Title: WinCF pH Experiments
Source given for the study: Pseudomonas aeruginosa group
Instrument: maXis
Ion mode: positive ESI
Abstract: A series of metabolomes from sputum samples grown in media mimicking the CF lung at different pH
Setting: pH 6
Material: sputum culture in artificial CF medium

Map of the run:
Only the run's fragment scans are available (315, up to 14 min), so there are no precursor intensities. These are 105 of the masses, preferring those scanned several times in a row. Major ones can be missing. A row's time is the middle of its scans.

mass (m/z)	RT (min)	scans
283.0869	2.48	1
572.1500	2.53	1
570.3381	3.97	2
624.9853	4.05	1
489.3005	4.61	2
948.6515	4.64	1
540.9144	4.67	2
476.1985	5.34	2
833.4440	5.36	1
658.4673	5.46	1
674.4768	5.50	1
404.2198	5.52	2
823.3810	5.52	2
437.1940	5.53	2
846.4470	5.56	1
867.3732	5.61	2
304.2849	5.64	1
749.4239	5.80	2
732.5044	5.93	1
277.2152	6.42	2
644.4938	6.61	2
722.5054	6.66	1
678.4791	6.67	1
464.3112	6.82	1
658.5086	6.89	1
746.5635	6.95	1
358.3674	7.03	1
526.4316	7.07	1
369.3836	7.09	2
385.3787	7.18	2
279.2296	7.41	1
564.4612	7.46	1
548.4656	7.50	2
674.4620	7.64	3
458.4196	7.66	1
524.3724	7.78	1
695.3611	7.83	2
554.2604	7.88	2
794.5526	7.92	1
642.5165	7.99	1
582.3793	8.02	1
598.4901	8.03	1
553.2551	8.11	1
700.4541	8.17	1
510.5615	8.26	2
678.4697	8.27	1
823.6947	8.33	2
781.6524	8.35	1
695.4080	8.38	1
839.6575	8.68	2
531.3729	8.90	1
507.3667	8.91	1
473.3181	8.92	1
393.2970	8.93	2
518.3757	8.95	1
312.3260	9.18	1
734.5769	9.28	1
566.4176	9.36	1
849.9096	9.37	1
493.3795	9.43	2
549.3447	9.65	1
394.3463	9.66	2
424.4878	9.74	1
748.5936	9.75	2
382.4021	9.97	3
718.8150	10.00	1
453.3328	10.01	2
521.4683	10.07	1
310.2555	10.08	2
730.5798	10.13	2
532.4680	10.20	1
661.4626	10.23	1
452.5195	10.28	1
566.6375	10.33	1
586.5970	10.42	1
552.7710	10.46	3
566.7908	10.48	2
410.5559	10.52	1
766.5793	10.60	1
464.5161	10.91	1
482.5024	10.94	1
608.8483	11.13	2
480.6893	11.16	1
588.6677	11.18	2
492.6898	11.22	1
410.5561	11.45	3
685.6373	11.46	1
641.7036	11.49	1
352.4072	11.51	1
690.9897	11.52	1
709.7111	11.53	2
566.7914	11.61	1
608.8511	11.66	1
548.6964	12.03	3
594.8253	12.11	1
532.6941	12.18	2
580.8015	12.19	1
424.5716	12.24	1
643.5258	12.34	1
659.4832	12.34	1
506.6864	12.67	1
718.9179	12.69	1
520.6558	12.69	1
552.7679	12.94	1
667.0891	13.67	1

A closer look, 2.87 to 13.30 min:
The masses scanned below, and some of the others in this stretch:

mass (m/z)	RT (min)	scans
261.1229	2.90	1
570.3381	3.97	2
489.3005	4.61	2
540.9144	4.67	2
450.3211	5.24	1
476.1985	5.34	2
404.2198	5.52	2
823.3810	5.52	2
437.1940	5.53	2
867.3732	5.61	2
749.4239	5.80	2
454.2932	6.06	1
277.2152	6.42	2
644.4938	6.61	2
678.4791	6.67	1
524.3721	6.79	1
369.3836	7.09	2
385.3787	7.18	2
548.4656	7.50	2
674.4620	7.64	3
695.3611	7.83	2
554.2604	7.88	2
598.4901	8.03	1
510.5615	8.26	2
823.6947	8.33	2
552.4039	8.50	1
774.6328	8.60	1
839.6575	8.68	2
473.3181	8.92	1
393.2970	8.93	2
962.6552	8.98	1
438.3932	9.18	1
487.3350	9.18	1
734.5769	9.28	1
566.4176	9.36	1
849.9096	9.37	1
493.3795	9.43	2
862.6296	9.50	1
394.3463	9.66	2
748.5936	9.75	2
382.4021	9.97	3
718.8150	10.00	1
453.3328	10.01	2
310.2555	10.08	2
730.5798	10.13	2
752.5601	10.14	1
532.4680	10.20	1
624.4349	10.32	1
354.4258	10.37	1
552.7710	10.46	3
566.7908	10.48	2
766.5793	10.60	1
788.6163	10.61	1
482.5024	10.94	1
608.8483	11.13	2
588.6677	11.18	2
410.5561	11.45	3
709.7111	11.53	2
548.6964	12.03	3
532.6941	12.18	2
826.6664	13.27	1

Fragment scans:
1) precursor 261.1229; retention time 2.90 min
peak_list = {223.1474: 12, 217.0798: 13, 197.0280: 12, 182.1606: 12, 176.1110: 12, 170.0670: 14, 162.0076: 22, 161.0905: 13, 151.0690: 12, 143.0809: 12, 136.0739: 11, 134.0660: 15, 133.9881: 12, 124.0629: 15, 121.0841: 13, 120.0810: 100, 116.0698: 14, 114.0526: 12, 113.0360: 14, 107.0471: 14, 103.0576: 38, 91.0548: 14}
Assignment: C14H17N2O3+; most likely C14H16N2O3 as [M+H]+. No structure assigned.

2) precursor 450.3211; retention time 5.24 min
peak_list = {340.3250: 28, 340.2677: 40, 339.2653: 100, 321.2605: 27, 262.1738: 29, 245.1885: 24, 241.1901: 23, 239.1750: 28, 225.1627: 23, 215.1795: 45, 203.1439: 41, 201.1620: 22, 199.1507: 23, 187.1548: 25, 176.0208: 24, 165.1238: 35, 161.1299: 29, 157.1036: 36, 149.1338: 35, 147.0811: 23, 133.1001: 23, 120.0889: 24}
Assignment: Composition C26H44NO5+; not identified further. Some main peaks are unassigned, so the spectrum may be mixed.

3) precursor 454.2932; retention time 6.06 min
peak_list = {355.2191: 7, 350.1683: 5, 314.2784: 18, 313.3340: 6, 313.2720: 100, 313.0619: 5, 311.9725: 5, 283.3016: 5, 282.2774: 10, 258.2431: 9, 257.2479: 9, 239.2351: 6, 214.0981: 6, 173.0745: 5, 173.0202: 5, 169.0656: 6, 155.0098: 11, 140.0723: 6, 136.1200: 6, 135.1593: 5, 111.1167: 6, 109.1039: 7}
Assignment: lysophosphatidylethanolamine; LPE 16:0; C21H44NO7P; [M+H]+. The spectrum gives chain length, not branching or attachment site.
Assigned peaks: 313.2720 = C19H37O3+ (loss of C2H8NO4P); 282.2774 = C18H36NO+ (loss of C3H9O6P); 258.2431 = C15H32NO2+ (loss of C6H13O5P); 257.2479 = C16H33O2+ (loss of C5H12NO5P); 239.2351 = C16H31O+; 173.0202 = C3H10O6P+; 169.0656 = C12H9O+; 155.0098 = C3H8O5P+; 111.1167 = C8H15+

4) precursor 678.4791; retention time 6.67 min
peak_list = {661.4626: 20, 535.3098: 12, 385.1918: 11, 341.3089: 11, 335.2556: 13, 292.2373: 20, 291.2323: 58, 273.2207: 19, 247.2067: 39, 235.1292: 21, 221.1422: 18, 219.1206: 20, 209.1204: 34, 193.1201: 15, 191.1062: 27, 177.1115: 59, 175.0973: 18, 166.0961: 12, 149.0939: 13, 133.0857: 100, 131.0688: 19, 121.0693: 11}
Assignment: Composition C35H68NO11+; not identified further.
Assigned peaks: 535.3098 = C26H47O11+ (loss of C9H21N); 341.3089 = C24H39N+•; 335.2556 = C21H35O3+; 291.2323 = C19H31O2+; 273.2207 = C19H29O+; 247.2067 = C17H27O+; 221.1422 = C13H19NO2+•; 209.1204 = C15H15N+•; 191.1062 = C12H15O2+; 177.1115 = C8H17O4+; 175.0973 = C8H15O4+; 133.0857 = C6H13O3+

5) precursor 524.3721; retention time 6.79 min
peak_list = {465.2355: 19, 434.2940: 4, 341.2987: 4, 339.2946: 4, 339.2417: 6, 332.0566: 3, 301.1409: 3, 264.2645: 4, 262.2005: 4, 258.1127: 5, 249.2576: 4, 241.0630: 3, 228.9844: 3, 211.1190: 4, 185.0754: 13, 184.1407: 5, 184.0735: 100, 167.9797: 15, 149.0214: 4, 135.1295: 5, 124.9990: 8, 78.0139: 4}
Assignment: Composition C26H55NO7P+; not identified further.
Assigned peaks: 184.0735 = C5H15NO4P+; 124.9990 = C2H6O4P+

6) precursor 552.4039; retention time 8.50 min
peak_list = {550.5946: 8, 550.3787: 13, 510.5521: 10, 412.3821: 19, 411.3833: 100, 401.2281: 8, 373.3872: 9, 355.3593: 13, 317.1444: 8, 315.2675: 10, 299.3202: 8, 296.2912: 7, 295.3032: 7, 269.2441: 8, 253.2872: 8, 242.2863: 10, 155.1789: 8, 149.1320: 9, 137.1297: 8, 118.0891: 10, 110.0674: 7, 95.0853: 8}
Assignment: Level 3: LPE 23:0 | C28H58NO7P | [M+H]+.
Assigned peaks: 411.3833 = C26H51O3+ (loss of C2H8NO4P); 253.2872 = C18H37+; 155.1789 = C11H23+; 149.1320 = C11H17+; 95.0853 = C7H11+

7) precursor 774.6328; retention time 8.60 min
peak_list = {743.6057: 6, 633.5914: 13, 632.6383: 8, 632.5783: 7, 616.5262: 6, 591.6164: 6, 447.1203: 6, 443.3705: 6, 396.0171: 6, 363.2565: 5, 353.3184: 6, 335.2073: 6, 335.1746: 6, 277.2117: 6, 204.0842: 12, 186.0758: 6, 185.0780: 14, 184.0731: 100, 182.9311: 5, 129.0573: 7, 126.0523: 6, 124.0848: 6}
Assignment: [M+H]+ of PC O-36:1, C44H88NO7P (rule-based lipid annotation).
Assigned peaks: 633.5914 = C38H82O4P+ (loss of C6H7NO3); 353.3184 = C26H41+; 335.1746 = C19H28O3P+; 184.0731 = C5H15NO4P+

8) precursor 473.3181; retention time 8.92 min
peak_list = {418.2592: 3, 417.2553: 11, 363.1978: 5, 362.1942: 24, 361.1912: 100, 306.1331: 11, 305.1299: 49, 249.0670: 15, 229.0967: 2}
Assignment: C29H46O3P+; most likely C29H45O3P as [M+H]+. No structure assigned.
Candidates for C29H45O3P [M+H]+, with the chance of each: CC(C)(C)c1ccc(OP(C)(=O)Oc2ccc(C(C)(C)C)cc2C(C)(C)C)c(C(C)(C)C)c1, p=25%; bis(2,4-ditert-butylphenyl) methyl phosphite, COP(Oc1ccc(C(C)(C)C)cc1C(C)(C)C)Oc1ccc(C(C)(C)C)cc1C(C)(C)C, p=14%; Cc1cc(C(C)(C)C)c(OP(O)Oc2ccc(C(C)(C)C)cc2C(C)(C)C)c(C(C)(C)C)c1, p=11%; none of these, p=50%
Assigned peaks: 417.2553 = C25H38O3P+ (loss of C4H8); 361.1912 = C21H30O3P+ (loss of C8H16); 305.1299 = C17H22O3P+ (loss of C12H24); 249.0670 = C13H14O3P+

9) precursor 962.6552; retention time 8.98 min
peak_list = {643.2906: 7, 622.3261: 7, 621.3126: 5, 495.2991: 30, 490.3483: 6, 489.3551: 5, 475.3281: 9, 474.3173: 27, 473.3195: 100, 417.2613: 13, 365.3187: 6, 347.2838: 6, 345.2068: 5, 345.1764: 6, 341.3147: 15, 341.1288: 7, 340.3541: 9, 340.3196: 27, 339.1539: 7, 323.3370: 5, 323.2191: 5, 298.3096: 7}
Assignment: Appears at about the same time as scan 8, and the two masses fit one molecule, C29H45O3P, as [M+H]+ there and [2M+NH4]+ here. That would make the ion C58H94NO6P2+.
Assigned peaks: 340.3196 = C21H42NO2+; 298.3096 = C19H40NO+

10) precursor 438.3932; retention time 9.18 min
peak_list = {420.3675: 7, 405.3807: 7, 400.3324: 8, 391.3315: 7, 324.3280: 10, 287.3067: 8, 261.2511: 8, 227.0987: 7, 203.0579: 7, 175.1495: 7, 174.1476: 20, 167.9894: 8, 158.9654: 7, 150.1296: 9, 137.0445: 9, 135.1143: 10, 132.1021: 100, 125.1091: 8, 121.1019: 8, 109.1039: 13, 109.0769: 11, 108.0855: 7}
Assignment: Composition C27H52NO3+; not identified further.
Candidates for C27H48O3 [M+NH4]+, with the chance of each: Cholestane-3,5,6-triol, CC(C)CCCC(C)C1CCC2C3CC(O)C4(O)CC(O)CCC4(C)C3CCC12C, p=6%; 5beta-Cholestane-3beta,7alpha,25-triol, CC(CCCC(C)(C)O)C1CCC2C3C(O)CC4CC(O)CCC4(C)C3CCC12C, p=4%; none of these, p=90%
Assigned peaks: 174.1476 = C9H20NO2+; 132.1021 = C6H14NO2+; 121.1019 = C9H13+

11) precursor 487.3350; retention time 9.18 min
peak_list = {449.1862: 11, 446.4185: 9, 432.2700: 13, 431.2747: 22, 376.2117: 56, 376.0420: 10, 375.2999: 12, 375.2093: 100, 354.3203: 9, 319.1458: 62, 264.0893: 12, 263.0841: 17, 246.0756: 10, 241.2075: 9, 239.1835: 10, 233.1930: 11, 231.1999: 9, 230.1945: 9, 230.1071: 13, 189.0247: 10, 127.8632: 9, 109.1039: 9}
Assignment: Ion formula probably C30H48O3P+.
Assigned peaks: 375.2093 = C22H32O3P+ (loss of C8H16); 319.1458 = C18H24O3P+ (loss of C12H24); 264.0893 = C14H17O3P+•

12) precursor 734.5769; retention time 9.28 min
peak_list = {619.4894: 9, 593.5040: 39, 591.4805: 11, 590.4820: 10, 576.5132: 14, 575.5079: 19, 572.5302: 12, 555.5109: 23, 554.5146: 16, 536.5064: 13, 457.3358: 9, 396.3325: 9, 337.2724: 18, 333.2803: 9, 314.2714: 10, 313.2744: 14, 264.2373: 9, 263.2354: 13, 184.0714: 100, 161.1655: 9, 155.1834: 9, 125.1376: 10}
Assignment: Mass differences fit C6H12O6 to 554.5146. Small ions: 161.1655 C8H21N2O+.

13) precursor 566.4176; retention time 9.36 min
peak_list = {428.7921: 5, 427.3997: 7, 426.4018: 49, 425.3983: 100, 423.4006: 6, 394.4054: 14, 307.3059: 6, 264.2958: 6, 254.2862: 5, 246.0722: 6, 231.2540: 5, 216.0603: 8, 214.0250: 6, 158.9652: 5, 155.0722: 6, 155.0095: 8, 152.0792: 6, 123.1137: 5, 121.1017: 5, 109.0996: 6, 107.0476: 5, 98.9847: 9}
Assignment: Fragments are those of a lysophosphatidylethanolamine. Mass fits LPE 24:0, C29H60NO7P, as [M+H]+.
Assigned peaks: 425.3983 = C27H53O3+ (loss of C2H8NO4P); 394.4054 = C26H52NO+ (loss of C3H9O6P); 246.0722 = C6H17NO7P+; 155.0095 = C3H8O5P+; 121.1017 = C9H13+; 98.9847 = H4O4P+

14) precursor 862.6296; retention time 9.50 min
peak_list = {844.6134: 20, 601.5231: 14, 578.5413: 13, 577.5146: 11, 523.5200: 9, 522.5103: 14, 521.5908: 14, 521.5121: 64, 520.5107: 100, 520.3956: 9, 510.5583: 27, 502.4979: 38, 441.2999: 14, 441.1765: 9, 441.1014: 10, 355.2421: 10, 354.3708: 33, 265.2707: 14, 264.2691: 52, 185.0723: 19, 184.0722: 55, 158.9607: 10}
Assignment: [M+H]+ of PC 42:6, C50H88NO8P (rule-based lipid annotation). Sum composition; the individual chains are not resolved.
Assigned peaks: 577.5146 = C37H69O4+; 523.5200 = C38H67+; 520.5107 = C34H66NO2+; 510.5583 = C34H72NO+; 502.4979 = C34H64NO+; 355.2421 = C27H31+; 354.3708 = C23H48NO+; 264.2691 = C18H34N+; 184.0722 = C5H15NO4P+

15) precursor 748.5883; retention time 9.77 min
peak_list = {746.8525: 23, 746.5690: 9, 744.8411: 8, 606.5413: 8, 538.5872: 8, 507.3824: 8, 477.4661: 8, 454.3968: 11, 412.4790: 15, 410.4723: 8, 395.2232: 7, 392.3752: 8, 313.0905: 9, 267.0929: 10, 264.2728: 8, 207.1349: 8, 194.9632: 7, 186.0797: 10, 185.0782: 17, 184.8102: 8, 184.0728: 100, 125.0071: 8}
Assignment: Level 3: PC 33:0 | C41H82NO8P | [M+H]+.
Assigned peaks: 606.5413 = C38H72NO4+; 507.3824 = C27H56O6P+; 477.4661 = C32H61O2+; 410.4723 = C28H60N+; 184.0728 = C5H15NO4P+

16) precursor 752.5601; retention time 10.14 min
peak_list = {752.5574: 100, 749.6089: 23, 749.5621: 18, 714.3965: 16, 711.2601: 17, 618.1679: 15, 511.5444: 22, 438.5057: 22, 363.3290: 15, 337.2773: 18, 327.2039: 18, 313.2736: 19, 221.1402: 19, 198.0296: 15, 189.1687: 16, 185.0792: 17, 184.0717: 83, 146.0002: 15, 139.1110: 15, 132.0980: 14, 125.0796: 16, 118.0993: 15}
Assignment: Precursor ion composition C43H79NO7P+; no structure assigned.
Assigned peaks: 752.5574 = precursor; 511.5444 = C34H71O2+; 438.5057 = C30H64N+; 337.2773 = C24H35N+•; 313.2736 = C19H37O3+; 146.0002 = C4H5NO3P+; 139.1110 = C9H15O+

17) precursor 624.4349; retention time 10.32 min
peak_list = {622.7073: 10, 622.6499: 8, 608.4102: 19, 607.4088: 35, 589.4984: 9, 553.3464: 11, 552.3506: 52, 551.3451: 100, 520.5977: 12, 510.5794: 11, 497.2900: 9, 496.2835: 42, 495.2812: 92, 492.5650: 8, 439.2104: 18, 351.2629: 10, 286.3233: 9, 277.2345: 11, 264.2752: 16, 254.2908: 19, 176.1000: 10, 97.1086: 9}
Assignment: Mass differences fit NH3 to 607.4088.

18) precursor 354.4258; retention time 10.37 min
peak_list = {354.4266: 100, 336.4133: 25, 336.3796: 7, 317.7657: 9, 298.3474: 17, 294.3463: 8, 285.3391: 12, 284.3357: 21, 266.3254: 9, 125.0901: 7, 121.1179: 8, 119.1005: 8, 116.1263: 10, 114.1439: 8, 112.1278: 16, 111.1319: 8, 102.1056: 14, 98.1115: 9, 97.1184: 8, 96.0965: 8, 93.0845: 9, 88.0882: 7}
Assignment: Mass differences fit H2O to 336.4133.

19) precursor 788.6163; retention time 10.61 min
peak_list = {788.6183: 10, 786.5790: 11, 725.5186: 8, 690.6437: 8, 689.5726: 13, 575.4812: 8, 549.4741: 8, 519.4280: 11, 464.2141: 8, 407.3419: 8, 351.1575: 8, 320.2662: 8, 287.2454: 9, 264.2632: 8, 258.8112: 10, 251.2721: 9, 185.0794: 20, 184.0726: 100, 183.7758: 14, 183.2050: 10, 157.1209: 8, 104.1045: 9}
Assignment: [M+H]+ of PC 36:1, C44H86NO8P (rule-based lipid annotation).
Assigned peaks: 788.6183 = precursor; 575.4812 = C33H68O5P+; 251.2721 = C18H35+; 185.0794 = C9H13O4+; 184.0726 = C5H15NO4P+

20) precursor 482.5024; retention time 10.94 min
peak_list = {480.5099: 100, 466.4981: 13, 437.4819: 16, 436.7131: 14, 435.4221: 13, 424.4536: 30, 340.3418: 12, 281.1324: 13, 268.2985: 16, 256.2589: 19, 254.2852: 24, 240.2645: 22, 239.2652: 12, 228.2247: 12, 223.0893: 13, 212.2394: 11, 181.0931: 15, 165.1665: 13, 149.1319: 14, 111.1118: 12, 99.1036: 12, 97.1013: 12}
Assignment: Mass differences fit CH3NO to 437.4819. Small ions: 149.1319 C11H17+, 97.1013 C7H13+.

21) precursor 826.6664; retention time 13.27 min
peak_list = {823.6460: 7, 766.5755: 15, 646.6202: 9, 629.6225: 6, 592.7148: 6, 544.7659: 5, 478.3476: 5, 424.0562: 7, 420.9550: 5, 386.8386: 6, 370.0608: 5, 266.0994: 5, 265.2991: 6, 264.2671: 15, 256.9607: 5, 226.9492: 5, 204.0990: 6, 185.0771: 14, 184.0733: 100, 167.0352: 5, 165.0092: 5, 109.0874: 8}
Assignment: Lipid: PC O-40:3 (C48H92NO7P, [M+H]+).
Assigned peaks: 629.6225 = C43H81O2+ (loss of C5H12NO5P); 264.2671 = C18H34N+; 184.0733 = C5H15NO4P+

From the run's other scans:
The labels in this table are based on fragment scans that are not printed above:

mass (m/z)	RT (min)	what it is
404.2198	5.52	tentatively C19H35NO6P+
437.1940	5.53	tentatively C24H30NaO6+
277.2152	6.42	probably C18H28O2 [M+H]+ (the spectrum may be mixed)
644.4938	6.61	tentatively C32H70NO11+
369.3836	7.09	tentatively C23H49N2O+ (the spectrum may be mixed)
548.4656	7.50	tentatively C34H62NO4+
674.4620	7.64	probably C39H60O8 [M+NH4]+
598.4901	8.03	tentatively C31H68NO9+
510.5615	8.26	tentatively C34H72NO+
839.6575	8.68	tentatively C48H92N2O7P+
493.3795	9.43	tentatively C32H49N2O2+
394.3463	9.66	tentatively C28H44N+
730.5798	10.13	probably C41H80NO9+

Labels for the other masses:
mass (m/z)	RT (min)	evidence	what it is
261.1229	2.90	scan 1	probably C14H16N2O3 [M+H]+
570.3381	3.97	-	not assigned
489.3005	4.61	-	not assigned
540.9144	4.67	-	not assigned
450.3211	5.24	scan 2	probably C26H44NO5+ (the spectrum may be mixed)
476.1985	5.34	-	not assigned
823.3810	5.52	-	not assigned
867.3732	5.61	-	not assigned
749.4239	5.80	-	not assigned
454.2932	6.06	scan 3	LPE 16:0, C21H44NO7P [M+H]+
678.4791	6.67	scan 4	C35H68NO11+
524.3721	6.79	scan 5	C26H55NO7P+
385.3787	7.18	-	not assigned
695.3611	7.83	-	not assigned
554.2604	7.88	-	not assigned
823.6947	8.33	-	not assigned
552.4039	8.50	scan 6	LPE 23:0, C28H58NO7P [M+H]+
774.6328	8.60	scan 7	PC O-36:1, C44H88NO7P [M+H]+
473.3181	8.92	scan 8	probably C29H45O3P [M+H]+
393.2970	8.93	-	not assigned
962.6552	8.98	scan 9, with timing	probably [2M+NH4]+ of the molecule that gives 473.3181 (C29H45O3P)
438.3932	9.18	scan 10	C27H52NO3+
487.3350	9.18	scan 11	tentatively C30H48O3P+
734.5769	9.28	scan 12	not assigned
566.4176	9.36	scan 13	LPE 24:0, C29H60NO7P [M+H]+
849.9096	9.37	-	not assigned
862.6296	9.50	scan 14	PC 42:6, C50H88NO8P [M+H]+
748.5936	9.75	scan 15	PC 33:0, C41H82NO8P [M+H]+
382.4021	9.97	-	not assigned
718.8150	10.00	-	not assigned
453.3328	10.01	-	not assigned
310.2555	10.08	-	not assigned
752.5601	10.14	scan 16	C43H79NO7P+
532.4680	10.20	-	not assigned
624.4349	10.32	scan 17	not assigned
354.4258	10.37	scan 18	not assigned
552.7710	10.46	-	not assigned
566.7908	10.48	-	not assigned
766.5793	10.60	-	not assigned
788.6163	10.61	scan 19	PC 36:1, C44H86NO8P [M+H]+
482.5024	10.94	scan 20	not assigned
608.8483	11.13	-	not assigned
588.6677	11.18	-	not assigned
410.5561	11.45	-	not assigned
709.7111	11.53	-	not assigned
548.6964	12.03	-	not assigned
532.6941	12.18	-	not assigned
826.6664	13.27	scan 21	PC O-40:3, C48H92NO7P [M+H]+

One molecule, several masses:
- At 8.92 min, 2 masses probably come from one molecule, C29H45O3P: 473.3181 [M+H]+ and 962.6552 [2M+NH4]+.